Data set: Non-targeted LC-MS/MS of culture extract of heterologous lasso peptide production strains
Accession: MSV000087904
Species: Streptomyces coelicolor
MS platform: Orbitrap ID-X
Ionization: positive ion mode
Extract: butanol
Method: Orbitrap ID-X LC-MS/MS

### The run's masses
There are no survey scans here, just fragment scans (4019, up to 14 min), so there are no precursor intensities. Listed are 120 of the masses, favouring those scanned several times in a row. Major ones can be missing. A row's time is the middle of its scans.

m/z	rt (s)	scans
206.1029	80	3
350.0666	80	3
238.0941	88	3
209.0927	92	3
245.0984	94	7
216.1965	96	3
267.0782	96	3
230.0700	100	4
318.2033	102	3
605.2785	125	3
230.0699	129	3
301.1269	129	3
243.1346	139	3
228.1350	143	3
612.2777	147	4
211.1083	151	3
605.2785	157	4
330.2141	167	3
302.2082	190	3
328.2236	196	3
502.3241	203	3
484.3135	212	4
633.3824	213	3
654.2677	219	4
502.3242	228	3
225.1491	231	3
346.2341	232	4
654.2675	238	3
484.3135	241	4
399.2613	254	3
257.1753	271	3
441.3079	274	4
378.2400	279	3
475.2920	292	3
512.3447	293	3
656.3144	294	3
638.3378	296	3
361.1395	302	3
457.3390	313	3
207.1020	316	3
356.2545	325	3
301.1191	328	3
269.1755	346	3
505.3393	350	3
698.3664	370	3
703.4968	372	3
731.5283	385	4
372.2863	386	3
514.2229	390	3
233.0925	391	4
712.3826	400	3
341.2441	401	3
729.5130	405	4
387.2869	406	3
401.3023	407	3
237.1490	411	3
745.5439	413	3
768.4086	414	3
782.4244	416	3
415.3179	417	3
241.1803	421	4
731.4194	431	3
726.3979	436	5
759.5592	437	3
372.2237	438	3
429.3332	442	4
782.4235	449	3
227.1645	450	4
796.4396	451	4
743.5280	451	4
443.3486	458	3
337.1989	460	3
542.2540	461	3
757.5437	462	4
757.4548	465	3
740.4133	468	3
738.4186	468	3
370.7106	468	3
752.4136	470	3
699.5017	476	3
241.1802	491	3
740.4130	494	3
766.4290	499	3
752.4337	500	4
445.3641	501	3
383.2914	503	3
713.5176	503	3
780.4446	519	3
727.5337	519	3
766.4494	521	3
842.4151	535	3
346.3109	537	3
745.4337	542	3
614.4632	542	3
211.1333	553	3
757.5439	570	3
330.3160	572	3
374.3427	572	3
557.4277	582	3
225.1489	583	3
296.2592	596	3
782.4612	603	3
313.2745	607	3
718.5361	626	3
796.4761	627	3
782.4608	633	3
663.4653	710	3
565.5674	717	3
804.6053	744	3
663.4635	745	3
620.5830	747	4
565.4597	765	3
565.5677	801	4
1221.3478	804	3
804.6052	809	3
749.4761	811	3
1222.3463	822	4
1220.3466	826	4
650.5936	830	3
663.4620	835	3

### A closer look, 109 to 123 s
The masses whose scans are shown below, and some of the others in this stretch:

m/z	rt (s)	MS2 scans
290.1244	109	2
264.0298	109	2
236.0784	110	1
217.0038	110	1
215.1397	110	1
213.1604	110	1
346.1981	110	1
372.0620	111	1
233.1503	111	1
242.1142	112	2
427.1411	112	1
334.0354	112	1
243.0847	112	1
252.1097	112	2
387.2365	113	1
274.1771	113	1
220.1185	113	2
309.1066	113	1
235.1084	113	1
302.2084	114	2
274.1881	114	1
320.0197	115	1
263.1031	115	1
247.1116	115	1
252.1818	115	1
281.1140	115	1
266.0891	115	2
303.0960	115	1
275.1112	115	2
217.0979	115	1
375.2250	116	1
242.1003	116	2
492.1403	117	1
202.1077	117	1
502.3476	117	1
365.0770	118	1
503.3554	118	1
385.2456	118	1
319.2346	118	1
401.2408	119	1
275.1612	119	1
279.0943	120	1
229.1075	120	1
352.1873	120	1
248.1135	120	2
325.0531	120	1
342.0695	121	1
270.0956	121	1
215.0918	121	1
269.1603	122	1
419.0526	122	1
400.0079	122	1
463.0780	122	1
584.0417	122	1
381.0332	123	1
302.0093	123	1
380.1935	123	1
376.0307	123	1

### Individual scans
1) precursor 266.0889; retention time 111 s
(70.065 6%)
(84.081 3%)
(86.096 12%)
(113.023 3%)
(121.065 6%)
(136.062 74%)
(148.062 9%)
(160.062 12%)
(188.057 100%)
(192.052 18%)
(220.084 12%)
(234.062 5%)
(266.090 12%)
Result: Likely formula C10H11N5O4 ([M+H]+, ion C10H12N5O4+). Likely class: Carboxylic acids and derivatives.
Possible structures for C10H11N5O4 [M+H]+ (probability): COC(=O)CC(Nc1ncnc2nc[nH]c12)C(=O)O (in silico) (10%); 2-(7H-purin-6-ylamino)pentanedioic acid, O=C(O)CCC(Nc1ncnc2nc[nH]c12)C(=O)O (4%); none of these (86%)
Assigned peaks: 266.090: C10H12N5O4+ (precursor); 234.062: C9H8N5O3+ loss of CH4O; 220.084: C9H10N5O2+ loss of CH2O2; 192.052: C7H6N5O2+ loss of C3H6O2; 188.057: C8H6N5O+ loss of C2H6O3; 160.062: C7H6N5+ loss of C3H6O4; 148.062: C6H6N5+ loss of C4H6O4; 136.062: C5H6N5+ loss of C5H6O4; 70.065: C4H8N+ loss of C6H4N4O4

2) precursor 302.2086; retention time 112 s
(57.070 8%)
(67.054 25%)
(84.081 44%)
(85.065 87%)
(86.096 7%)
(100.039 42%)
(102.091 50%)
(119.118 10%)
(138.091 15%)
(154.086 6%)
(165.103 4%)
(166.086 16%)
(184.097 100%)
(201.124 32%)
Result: Tentative composition C14H28N3O4+.
Possible structures for C14H27N3O4 [M+H]+ (probability): NCCCCCN(O)C(=O)CCC(=O)NCCCCC=O (in silico) (12%); none of these (88%)
Assigned peaks: 201.124: C9H17N2O3+ loss of C5H11NO; 184.097: C9H14NO3+ loss of C5H14N2O; 166.086: C9H12NO2+; 165.103: C9H13N2O+; 154.086: C8H12NO2+ loss of C6H16N2O2; 138.091: C8H12NO+ loss of C6H16N2O3; 119.118: C5H15N2O+ loss of C9H13NO3; 102.091: C5H12NO+; 100.039: C4H6NO2+; 86.096: C5H12N+; 85.065: C5H9O+; 84.081: C5H10N+; 67.054: C5H7+; 57.070: C4H9+

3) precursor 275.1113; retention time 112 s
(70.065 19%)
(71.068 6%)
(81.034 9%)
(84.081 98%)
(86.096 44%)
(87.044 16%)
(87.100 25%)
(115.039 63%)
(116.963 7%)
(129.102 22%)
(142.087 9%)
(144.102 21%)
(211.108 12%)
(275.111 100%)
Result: By mass alone: 144.102 C7H14NO2+, 129.102 C6H13N2O+, 115.039 C5H7O3+, 87.044 C4H7O2+, 86.096 C5H12N+, 84.081 C5H10N+, 81.034 C5H5O+, 70.065 C4H8N+. Possible markers: 86.096 (leucine or isoleucine immonium), 84.081 (lysine or pipecolate immonium), 70.065 (proline immonium).

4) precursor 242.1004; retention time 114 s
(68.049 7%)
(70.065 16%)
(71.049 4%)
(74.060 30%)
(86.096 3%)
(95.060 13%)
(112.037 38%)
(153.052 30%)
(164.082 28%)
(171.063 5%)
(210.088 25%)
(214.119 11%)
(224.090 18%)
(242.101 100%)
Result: Tentatively pantothenic acid, CC(C)(CO)C(O)C(=O)NCCC(=O)O (C9H17NO5, [M+Na]+).
Possible structures for C9H17NO5 [M+Na]+ (probability): pantothenic acid, CC(C)(CO)C(O)C(=O)NCCC(=O)O (58%); none of these (42%)
Assigned peaks: 242.101: C9H17NNaO5+ (precursor); 224.090: C9H15NNaO4+ loss of H2O; 171.063: C6H12NaO4+ loss of C3H5NO; 153.052: C6H10NaO3+ loss of C3H7NO2; 112.037: C3H7NNaO2+ loss of C6H10O3; 86.096: C5H12N+ loss of C4H5NaO5; 74.060: C3H8NO+ loss of C6H9NaO4; 71.049: C4H7O+ loss of C5H10NNaO4; 70.065: C4H8N+ loss of C5H9NaO5; 68.049: C4H6N+ loss of C5H11NaO5

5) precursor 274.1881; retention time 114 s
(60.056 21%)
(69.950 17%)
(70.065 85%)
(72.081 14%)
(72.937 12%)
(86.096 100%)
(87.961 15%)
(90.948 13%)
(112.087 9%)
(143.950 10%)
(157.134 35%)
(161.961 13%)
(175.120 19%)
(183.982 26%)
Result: Likely formula C11H23N5O3 ([M+H]+, ion C11H24N5O3+). Likely class: Carboxylic acids and derivatives.
Assigned peaks: 175.120: C6H15N4O2+ loss of C5H9NO; 157.134: C8H17N2O+ loss of C3H7N3O2; 112.087: C5H10N3+ loss of C6H14N2O3; 86.096: C5H12N+ loss of C6H12N4O3; 72.081: C4H10N+; 70.065: C4H8N+

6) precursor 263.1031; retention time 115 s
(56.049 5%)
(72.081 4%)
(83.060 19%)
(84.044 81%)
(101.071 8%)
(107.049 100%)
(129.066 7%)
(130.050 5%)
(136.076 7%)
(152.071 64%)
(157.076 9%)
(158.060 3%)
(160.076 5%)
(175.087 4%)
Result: The ion is C13H15N2O4+. Likely class: Carboxylic acids and derivatives.
Assigned peaks: 160.076: C10H10NO+ loss of C3H5NO3; 157.076: C10H9N2+ loss of C3H6O4; 152.071: C8H10NO2+ loss of C5H5NO2; 136.076: C8H10NO+ loss of C5H5NO3; 130.050: C5H8NO3+ loss of C8H7NO; 129.066: C5H9N2O2+ loss of C8H6O2; 107.049: C7H7O+ loss of C6H8N2O3; 101.071: C4H9N2O+ loss of C9H6O3; 84.044: C4H6NO+ loss of C9H9NO3; 83.060: C4H7N2+ loss of C9H8O4; 72.081: C4H10N+ loss of C9H5NO4; 56.049: C3H6N+

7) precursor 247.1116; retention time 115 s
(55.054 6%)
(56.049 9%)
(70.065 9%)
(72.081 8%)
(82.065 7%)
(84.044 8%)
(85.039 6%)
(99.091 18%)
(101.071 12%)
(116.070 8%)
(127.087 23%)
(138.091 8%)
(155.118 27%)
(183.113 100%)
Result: Likely formula C10H18N2O3S ([M+H]+, ion C10H19N2O3S+). Likely class: Carboxylic acids and derivatives.
Assigned peaks: 183.113: C9H15N2O2+ loss of CH4OS; 155.118: C8H15N2O+ loss of C2H4O2S; 138.091: C8H12NO+ loss of C2H7NO2S; 127.087: C6H11N2O+ loss of C4H8O2S; 116.070: C5H10NO2+ loss of C5H9NOS; 101.071: C4H9N2O+ loss of C6H10O2S; 99.091: C5H11N2+ loss of C5H8O3S; 85.039: C3H5N2O+ loss of C7H14O2S; 84.044: C4H6NO+ loss of C6H13NO2S; 82.065: C5H8N+ loss of C5H11NO3S; 72.081: C4H10N+ loss of C6H9NO3S; 70.065: C4H8N+ loss of C6H11NO3S; 56.049: C3H6N+ loss of C7H13NO3S; 55.054: C4H7+ loss of C6H12N2O3S

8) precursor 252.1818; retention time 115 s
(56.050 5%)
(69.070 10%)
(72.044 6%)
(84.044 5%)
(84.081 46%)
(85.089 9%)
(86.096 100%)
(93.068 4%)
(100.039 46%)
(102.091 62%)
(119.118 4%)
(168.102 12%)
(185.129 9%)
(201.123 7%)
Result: By mass alone: 102.091 C5H12NO+, 86.096 C5H12N+. Possible markers: 86.096 (leucine or isoleucine immonium). Tentative formulas, best first: C11H26NO5+ 0.19.

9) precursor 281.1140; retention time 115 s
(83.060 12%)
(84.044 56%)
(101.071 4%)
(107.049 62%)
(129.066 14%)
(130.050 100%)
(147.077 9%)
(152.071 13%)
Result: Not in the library, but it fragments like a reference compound (NC(=O)CCC(NC(=O)CCc1ccccc1)C(=O)O) offset by +1.9793 = +O -CH2. Formula C13H16N2O5, [M+H]+.
Assigned peaks: 152.071: C8H10NO2+ loss of C5H7NO3; 147.077: C5H11N2O3+ loss of C8H6O2; 130.050: C5H8NO3+ loss of C8H9NO2; 129.066: C5H9N2O2+ loss of C8H8O3; 107.049: C7H7O+ loss of C6H10N2O4; 101.071: C4H9N2O+ loss of C9H8O4; 84.044: C4H6NO+ loss of C9H11NO4; 83.060: C4H7N2+ loss of C9H10O5

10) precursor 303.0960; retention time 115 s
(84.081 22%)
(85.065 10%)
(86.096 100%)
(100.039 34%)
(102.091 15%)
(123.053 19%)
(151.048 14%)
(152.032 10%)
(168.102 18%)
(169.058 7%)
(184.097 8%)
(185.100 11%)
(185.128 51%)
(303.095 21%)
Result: Comes out with scan 9, and together they fit one molecule, C13H16N2O5, as [M+H]+ there and [M+Na]+ here. The ion is then C13H16N2NaO5+.
Assigned peaks: 303.095: C13H16N2NaO5+ (precursor); 184.097: C9H14NO3+ loss of C4H2NNaO2; 169.058: C5H10N2NaO3+ loss of C8H6O2; 168.102: C9H14NO2+ loss of C4H2NNaO3; 152.032: C5H7NNaO3+ loss of C8H9NO2; 151.048: C5H8N2NaO2+ loss of C8H8O3; 123.053: C4H8N2NaO+ loss of C9H8O4; 102.091: C5H12NO+; 100.039: C4H6NO2+; 86.096: C5H12N+; 85.065: C5H9O+; 84.081: C5H10N+

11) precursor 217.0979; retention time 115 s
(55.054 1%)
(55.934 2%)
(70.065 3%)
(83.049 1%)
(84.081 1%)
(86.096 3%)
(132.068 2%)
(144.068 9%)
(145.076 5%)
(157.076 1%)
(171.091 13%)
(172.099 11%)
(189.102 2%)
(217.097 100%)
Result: Likely formula C12H12N2O2 ([M+H]+, ion C12H13N2O2+).
Possible structures for C12H12N2O2 [M+H]+ (probability): O=C(O)C1CCC2=Nc3ccccc3CN21 (13%); 2-[4-(1H-imidazol-2-yl)phenyl]propanoic acid, CC(C(=O)O)c1ccc(-c2ncc[nH]2)cc1 (6%); none of these (81%)
Assigned peaks: 217.097: C12H13N2O2+ (precursor); 189.102: C11H13N2O+ loss of CO; 172.099: C11H12N2+•; 171.091: C11H11N2+ loss of CH2O2; 157.076: C10H9N2+ loss of C2H4O2; 145.076: C9H9N2+ loss of C3H4O2; 144.068: C9H8N2+•; 132.068: C8H8N2+•; 83.049: C5H7O+ loss of C7H6N2O; 70.065: C4H8N+ loss of C8H5NO2; 55.054: C4H7+ loss of C8H6N2O2

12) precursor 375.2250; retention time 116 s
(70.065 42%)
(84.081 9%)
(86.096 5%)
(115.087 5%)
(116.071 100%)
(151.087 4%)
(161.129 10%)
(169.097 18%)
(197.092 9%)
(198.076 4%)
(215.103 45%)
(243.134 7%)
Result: Tentative composition C16H31N4O6+.
Assigned peaks: 243.134: C11H19N2O4+ loss of C5H12N2O2; 215.103: C9H15N2O4+ loss of C7H16N2O2; 197.092: C9H13N2O3+ loss of C7H18N2O3; 169.097: C8H13N2O2+; 161.129: C7H17N2O2+; 116.071: C5H10NO2+; 115.087: C5H11N2O+; 86.096: C5H12N+; 84.081: C5H10N+; 70.065: C4H8N+

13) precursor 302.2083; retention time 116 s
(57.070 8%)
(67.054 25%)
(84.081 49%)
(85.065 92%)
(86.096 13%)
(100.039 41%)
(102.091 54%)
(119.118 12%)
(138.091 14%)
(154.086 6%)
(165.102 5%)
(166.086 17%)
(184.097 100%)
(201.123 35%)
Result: Tentative composition C14H28N3O4+.
Possible structures for C14H27N3O4 [M+H]+ (probability): NCCCCCN(O)C(=O)CCC(=O)NCCCCC=O (in silico) (12%); none of these (88%)
Assigned peaks: 201.123: C9H17N2O3+ loss of C5H11NO; 184.097: C9H14NO3+ loss of C5H14N2O; 166.086: C9H12NO2+; 165.102: C9H13N2O+; 154.086: C8H12NO2+ loss of C6H16N2O2; 138.091: C8H12NO+ loss of C6H16N2O3; 119.118: C5H15N2O+ loss of C9H13NO3; 102.091: C5H12NO+; 100.039: C4H6NO2+; 86.096: C5H12N+; 85.065: C5H9O+; 84.081: C5H10N+; 67.054: C5H7+; 57.070: C4H9+

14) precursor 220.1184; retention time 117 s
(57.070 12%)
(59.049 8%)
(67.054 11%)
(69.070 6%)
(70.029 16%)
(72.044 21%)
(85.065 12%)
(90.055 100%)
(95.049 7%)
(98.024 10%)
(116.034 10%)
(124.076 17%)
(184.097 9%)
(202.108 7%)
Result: Comes out with scan 4, and together they fit one molecule, C9H17NO5, as [M+Na]+ there and [M+H]+ here. Neutral formula C9H17NO5 ([M+H]+); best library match pantothenic acid, SMILES CC(C)(CO)C(O)C(=O)NCCC(=O)O. Regioisomers cannot be ruled out by MS2. Class: Organic oxygen compounds > Organooxygen compounds.
Assigned peaks: 202.108: C9H16NO4+ loss of H2O; 184.097: C9H14NO3+ loss of 2 H2O; 124.076: C7H10NO+; 116.034: C4H6NO3+ (piece *C(=O)NCCC(=O)O); 98.024: C4H4NO2+; 95.049: C6H7O+; 90.055: C3H8NO2+ loss of C6H10O3; 85.065: C5H9O+ loss of C4H9NO4; 72.044: C3H6NO+ loss of C6H12O4; 70.029: C3H4NO+ loss of C6H14O4; 69.070: C5H9+ loss of C4H9NO5; 67.054: C5H7+ loss of C4H11NO5; 59.049: C3H7O+ loss of C6H11NO4; 57.070: C4H9+ loss of C5H9NO5

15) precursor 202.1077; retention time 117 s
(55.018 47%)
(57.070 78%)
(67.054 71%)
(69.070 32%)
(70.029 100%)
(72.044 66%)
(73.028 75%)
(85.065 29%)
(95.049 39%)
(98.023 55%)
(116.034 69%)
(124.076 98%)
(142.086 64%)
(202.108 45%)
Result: Appears at about the same time as scan 14, and the two masses fit one molecule, C9H17NO5, as [M+H]+ there and [M+H-H2O]+ here. The ion is then C9H16NO4+.
Assigned peaks: 202.108: C9H16NO4+ (precursor); 142.086: C7H12NO2+ loss of C2H4O2; 124.076: C7H10NO+ loss of C2H6O3; 116.034: C4H6NO3+ loss of C5H10O; 98.023: C4H4NO2+ loss of C5H12O2; 95.049: C6H7O+ loss of C3H9NO3; 85.065: C5H9O+ loss of C4H7NO3; 73.028: C3H5O2+ loss of C6H11NO2; 72.044: C3H6NO+ loss of C6H10O3; 70.029: C3H4NO+ loss of C6H12O3; 69.070: C5H9+ loss of C4H7NO4; 67.054: C5H7+ loss of C4H9NO4; 57.070: C4H9+ loss of C5H7NO4; 55.018: C3H3O+ loss of C6H13NO3

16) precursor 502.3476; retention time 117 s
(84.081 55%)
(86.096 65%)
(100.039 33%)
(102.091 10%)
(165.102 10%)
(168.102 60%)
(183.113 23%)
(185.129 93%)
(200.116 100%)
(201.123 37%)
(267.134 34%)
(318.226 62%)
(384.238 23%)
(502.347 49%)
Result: By mass alone: 165.102 C9H13N2O+, 102.091 C5H12NO+, 100.039 C4H6NO2+, 86.096 C5H12N+, 84.081 C5H10N+. Possible markers: 86.096 (leucine or isoleucine immonium), 84.081 (lysine or pipecolate immonium).

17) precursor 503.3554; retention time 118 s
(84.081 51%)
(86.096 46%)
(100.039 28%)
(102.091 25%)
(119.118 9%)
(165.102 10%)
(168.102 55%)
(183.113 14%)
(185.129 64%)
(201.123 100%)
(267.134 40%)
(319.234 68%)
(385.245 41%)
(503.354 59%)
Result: Likely formula C23H46N6O6 ([M+H]+, ion C23H47N6O6+). Likely class: Fatty Acyls.
Possible structures for C23H46N6O6 [M+H]+ (probability): NCCCCCN(O)C(=O)CCC(=O)NCCCCCNC(=O)CCC(=O)N(O)CCCCCN (13%); NCCCCCNC(=O)CCC(=O)N(O)CCCCCNC(=O)CCC(=O)N(O)CCCCCN (in silico) (10%); none of these (77%)
Assigned peaks: 503.354: C23H47N6O6+ (precursor); 385.245: C18H33N4O5+ loss of C5H14N2O; 319.234: C14H31N4O4+ loss of C9H16N2O2; 267.134: C13H19N2O4+; 201.123: C9H17N2O3+; 185.129: C9H17N2O2+; 183.113: C9H15N2O2+; 168.102: C9H14NO2+; 165.102: C9H13N2O+; 119.118: C5H15N2O+; 102.091: C5H12NO+; 100.039: C4H6NO2+; 86.096: C5H12N+; 84.081: C5H10N+

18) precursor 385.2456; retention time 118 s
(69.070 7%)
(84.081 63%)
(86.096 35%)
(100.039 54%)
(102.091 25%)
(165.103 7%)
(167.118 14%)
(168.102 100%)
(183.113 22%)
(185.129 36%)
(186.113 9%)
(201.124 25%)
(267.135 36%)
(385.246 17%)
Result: Likely formula C18H32N4O5 ([M+H]+, ion C18H33N4O5+). Likely class: Macrolactams.
Assigned peaks: 385.246: C18H33N4O5+ (precursor); 267.135: C13H19N2O4+ loss of C5H14N2O; 201.124: C9H17N2O3+ loss of C9H16N2O2; 186.113: C9H16NO3+ loss of C9H17N3O2; 185.129: C9H17N2O2+; 183.113: C9H15N2O2+; 168.102: C9H14NO2+; 167.118: C9H15N2O+; 165.103: C9H13N2O+; 102.091: C5H12NO+; 100.039: C4H6NO2+; 86.096: C5H12N+; 84.081: C5H10N+; 69.070: C5H9+

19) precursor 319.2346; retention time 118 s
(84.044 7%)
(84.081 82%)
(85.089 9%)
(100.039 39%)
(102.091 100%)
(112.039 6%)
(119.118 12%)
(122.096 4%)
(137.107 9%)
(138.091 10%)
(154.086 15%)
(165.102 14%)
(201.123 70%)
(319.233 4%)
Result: Likely formula C14H30N4O4 ([M+H]+, ion C14H31N4O4+).
Possible structures for C14H30N4O4 [M+H]+ (probability): NCCCCCN(O)C(=O)CCC(=O)NCCCCCNO (in silico) (17%); NCCCCCN(O)C(=O)CCC(=O)N(O)CCCCCN (in silico) (4%); none of these (79%)
Assigned peaks: 319.233: C14H31N4O4+ (precursor); 201.123: C9H17N2O3+ loss of C5H14N2O; 165.102: C9H13N2O+; 154.086: C8H12NO2+; 138.091: C8H12NO+; 137.107: C8H13N2+; 122.096: C8H12N+; 119.118: C5H15N2O+; 112.039: C5H6NO2+; 102.091: C5H12NO+; 100.039: C4H6NO2+; 84.081: C5H10N+; 84.044: C4H6NO+

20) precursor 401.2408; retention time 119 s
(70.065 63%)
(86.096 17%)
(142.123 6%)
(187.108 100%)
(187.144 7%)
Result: Likely formula C18H32N4O6 ([M+H]+, ion C18H33N4O6+). Likely class: Polypeptides.
Possible structures for C18H32N4O6 [M+H]+ (probability): CCC(C)C(NC(=O)C(N)C(C)O)C(=O)N1CCCC1C(=O)NC(C)C(=O)O (in silico) (8%); CC(C)CC(NC(=O)C(N)C(C)O)C(=O)N1CCCC1C(=O)NC(C)C(=O)O (in silico) (6%); none of these (86%)
Assigned peaks: 187.144: C9H19N2O2+; 187.108: C8H15N2O3+; 142.123: C8H16NO+; 86.096: C5H12N+; 70.065: C4H8N+

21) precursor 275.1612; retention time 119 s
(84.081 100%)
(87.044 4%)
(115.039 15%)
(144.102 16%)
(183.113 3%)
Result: Tentative composition C12H23N2O5+.
Assigned peaks: 144.102: C7H14NO2+ loss of C5H9NO3; 115.039: C5H7O3+ loss of C7H16N2O2; 84.081: C5H10N+ loss of C7H13NO5

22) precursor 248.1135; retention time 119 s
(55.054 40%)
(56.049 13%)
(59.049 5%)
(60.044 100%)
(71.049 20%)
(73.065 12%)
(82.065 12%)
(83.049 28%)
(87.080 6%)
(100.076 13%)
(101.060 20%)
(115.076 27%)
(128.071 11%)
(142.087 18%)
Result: Likely formula C10H17NO6 ([M+H]+, ion C10H18NO6+). Likely class: Carboxylic acids and derivatives.
Assigned peaks: 142.087: C7H12NO2+ loss of C3H6O4; 128.071: C6H10NO2+ loss of C4H8O4; 115.076: C6H11O2+ loss of C4H7NO4; 101.060: C5H9O2+ loss of C5H9NO4; 100.076: C5H10NO+ loss of C5H8O5; 87.080: C5H11O+ loss of C5H7NO5; 83.049: C5H7O+ loss of C5H11NO5; 82.065: C5H8N+ loss of C5H10O6; 73.065: C4H9O+ loss of C6H9NO5; 71.049: C4H7O+ loss of C6H11NO5; 60.044: C2H6NO+ loss of C8H12O5; 59.049: C3H7O+ loss of C7H11NO5; 56.049: C3H6N+ loss of C7H12O6; 55.054: C4H7+ loss of C6H11NO6

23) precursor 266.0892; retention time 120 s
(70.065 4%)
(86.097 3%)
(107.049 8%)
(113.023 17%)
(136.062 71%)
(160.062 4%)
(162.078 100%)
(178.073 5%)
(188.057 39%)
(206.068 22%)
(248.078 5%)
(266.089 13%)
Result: Likely formula C10H11N5O4 ([M+H]+, ion C10H12N5O4+). Likely class: Carboxylic acids and derivatives.
Assigned peaks: 266.089: C10H12N5O4+ (precursor); 248.078: C10H10N5O3+ loss of H2O; 206.068: C8H8N5O2+ loss of C2H4O2; 188.057: C8H6N5O+ loss of C2H6O3; 178.073: C7H8N5O+ loss of C3H4O3; 162.078: C7H8N5+ loss of C3H4O4; 136.062: C5H6N5+ loss of C5H6O4; 113.023: C5H5O3+ loss of C5H7N5O; 107.049: C7H7O+ loss of C3H5N5O3

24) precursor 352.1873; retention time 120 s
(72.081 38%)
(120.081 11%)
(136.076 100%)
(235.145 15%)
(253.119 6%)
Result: Likely formula C17H25N3O5 ([M+H]+, ion C17H26N3O5+).
Possible structures for C17H25N3O5 [M+H]+ (probability): Tyr-Val-Ala, CC(NC(=O)C(NC(=O)C(N)Cc1ccc(O)cc1)C(C)C)C(=O)O (7%); Tyr-Ala-Val, CC(NC(=O)C(N)Cc1ccc(O)cc1)C(=O)NC(C(=O)O)C(C)C (6%); none of these (87%)
Assigned peaks: 253.119: C12H17N2O4+ loss of C5H9NO; 235.145: C13H19N2O2+ loss of C4H7NO3; 136.076: C8H10NO+; 120.081: C8H10N+; 72.081: C4H10N+

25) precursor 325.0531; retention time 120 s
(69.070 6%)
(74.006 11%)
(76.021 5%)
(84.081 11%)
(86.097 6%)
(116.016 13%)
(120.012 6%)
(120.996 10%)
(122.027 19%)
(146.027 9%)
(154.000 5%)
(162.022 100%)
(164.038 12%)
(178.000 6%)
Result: Level 3: C10H16N2O6S2 | [M+H]+ | N,N'-Diacetyl-L-cystine or isomer | C(C)(=O)NC(CSSCC(NC(C)=O)C(=O)O)C(=O)O. Compound class: Organic acids and derivatives / Carboxylic acids and derivatives.
Assigned peaks: 178.000: C5H8NO2S2+ loss of C5H9NO4; 164.038: C5H10NO3S+ loss of C5H7NO3S; 162.022: C5H8NO3S+ loss of C5H9NO3S; 146.027: C5H8NO2S+ loss of C5H9NO4S; 122.027: C3H8NO2S+; 120.996: C3H5O3S+; 120.012: C3H6NO2S+; 116.016: C4H6NOS+; 76.021: C2H6NS+; 74.006: C2H4NS+

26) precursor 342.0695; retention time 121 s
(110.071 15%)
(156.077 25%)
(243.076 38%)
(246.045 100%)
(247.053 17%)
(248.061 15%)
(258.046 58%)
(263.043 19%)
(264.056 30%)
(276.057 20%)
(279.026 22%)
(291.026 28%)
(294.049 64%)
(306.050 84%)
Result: By mass alone: 156.077 C6H10N3O2+, 110.071 C5H8N3+.

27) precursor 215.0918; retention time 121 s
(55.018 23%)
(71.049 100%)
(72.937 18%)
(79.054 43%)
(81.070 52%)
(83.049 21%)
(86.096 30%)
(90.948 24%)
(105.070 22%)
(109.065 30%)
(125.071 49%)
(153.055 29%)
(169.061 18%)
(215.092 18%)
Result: Losses from the precursor: C5H8O4 to 83.049. By mass alone: 169.061 C7H9N2O3+, 153.055 C8H9O3+, 125.071 C6H9N2O+, 109.065 C7H9O+, 105.070 C8H9+, 83.049 C5H7O+, 81.070 C6H9+, 79.054 C6H7+, 71.049 C4H7O+, 55.018 C3H3O+.

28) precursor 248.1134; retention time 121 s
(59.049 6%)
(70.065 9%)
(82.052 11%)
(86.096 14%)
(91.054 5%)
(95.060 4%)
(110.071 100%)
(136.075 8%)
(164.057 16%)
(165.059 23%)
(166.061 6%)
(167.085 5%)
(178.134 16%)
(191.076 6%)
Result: The ion is C10H18NO6+. A better scan would help confirm this. Much of the strong signal is not assigned to this ion.

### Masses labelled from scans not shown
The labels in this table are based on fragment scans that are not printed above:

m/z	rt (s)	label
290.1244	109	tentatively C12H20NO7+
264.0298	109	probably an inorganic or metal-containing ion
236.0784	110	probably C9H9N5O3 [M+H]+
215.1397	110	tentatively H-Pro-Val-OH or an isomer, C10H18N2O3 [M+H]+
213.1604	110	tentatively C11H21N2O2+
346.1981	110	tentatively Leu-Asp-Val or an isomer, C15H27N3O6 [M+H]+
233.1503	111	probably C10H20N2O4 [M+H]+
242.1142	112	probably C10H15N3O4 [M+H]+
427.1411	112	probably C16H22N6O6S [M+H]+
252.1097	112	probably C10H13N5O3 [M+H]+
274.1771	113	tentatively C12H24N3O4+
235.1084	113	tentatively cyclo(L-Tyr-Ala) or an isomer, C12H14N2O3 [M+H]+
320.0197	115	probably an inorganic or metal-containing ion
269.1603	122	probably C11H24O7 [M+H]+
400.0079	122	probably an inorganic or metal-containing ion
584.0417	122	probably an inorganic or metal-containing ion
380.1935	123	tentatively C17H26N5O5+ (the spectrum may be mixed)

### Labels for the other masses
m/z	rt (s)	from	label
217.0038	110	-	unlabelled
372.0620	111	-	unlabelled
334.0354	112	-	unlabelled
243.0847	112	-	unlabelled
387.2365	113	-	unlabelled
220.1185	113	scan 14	putatively pantothenic acid, C9H17NO5 [M+H]+
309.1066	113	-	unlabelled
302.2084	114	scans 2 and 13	tentatively C14H28N3O4+
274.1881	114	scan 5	probably C11H23N5O3 [M+H]+
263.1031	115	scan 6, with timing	probably [M+H-H2O]+ of the molecule that gives 281.1140 (C13H16N2O5)
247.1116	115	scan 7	probably C10H18N2O3S [M+H]+
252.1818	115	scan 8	unlabelled
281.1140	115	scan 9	probably C13H16N2O5 [M+H]+
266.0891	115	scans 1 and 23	probably C10H11N5O4 [M+H]+
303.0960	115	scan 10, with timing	probably [M+Na]+ of the molecule that gives 281.1140 (C13H16N2O5)
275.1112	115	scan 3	unlabelled
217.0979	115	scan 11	probably C12H12N2O2 [M+H]+
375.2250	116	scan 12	tentatively C16H31N4O6+
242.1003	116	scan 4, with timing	probably [M+Na]+ of the molecule that gives 220.1185 (putatively pantothenic acid)
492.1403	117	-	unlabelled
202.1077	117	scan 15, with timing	probably [M+H-H2O]+ of the molecule that gives 220.1185 (putatively pantothenic acid)
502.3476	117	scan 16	unlabelled
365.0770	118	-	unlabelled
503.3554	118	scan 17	probably C23H46N6O6 [M+H]+
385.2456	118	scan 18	probably C18H32N4O5 [M+H]+
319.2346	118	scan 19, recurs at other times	probably C14H30N4O4 [M+H]+ (perhaps background, or a peak's tail)
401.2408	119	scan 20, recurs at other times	probably C18H32N4O6 [M+H]+ (perhaps background, or a peak's tail)
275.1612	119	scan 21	tentatively C12H23N2O5+
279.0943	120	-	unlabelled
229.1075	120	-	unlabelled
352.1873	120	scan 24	probably C17H25N3O5 [M+H]+
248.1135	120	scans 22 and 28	probably C10H17NO6 [M+H]+
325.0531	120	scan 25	tentatively N,N'-Diacetyl-L-cystine or an isomer, C10H16N2O6S2 [M+H]+
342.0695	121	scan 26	unlabelled
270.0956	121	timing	probably [M+Na]+ of the molecule that gives 248.1135 (C10H17NO6)
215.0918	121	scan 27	unlabelled
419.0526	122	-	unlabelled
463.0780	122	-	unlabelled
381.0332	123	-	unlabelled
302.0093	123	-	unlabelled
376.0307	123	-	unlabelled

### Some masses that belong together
- At 113 s, 3 masses probably come from one molecule, putatively pantothenic acid (C9H17NO5): 220.1185 [M+H]+, 242.1003 [M+Na]+ and 202.1077 [M+H-H2O]+.
- At 115 s, 3 masses probably come from one molecule, C13H16N2O5: 281.1140 [M+H]+, 303.0960 [M+Na]+ and 263.1031 [M+H-H2O]+.
- At 120 s, 2 masses probably come from one molecule, C10H17NO6: 248.1135 [M+H]+ and 270.0956 [M+Na]+.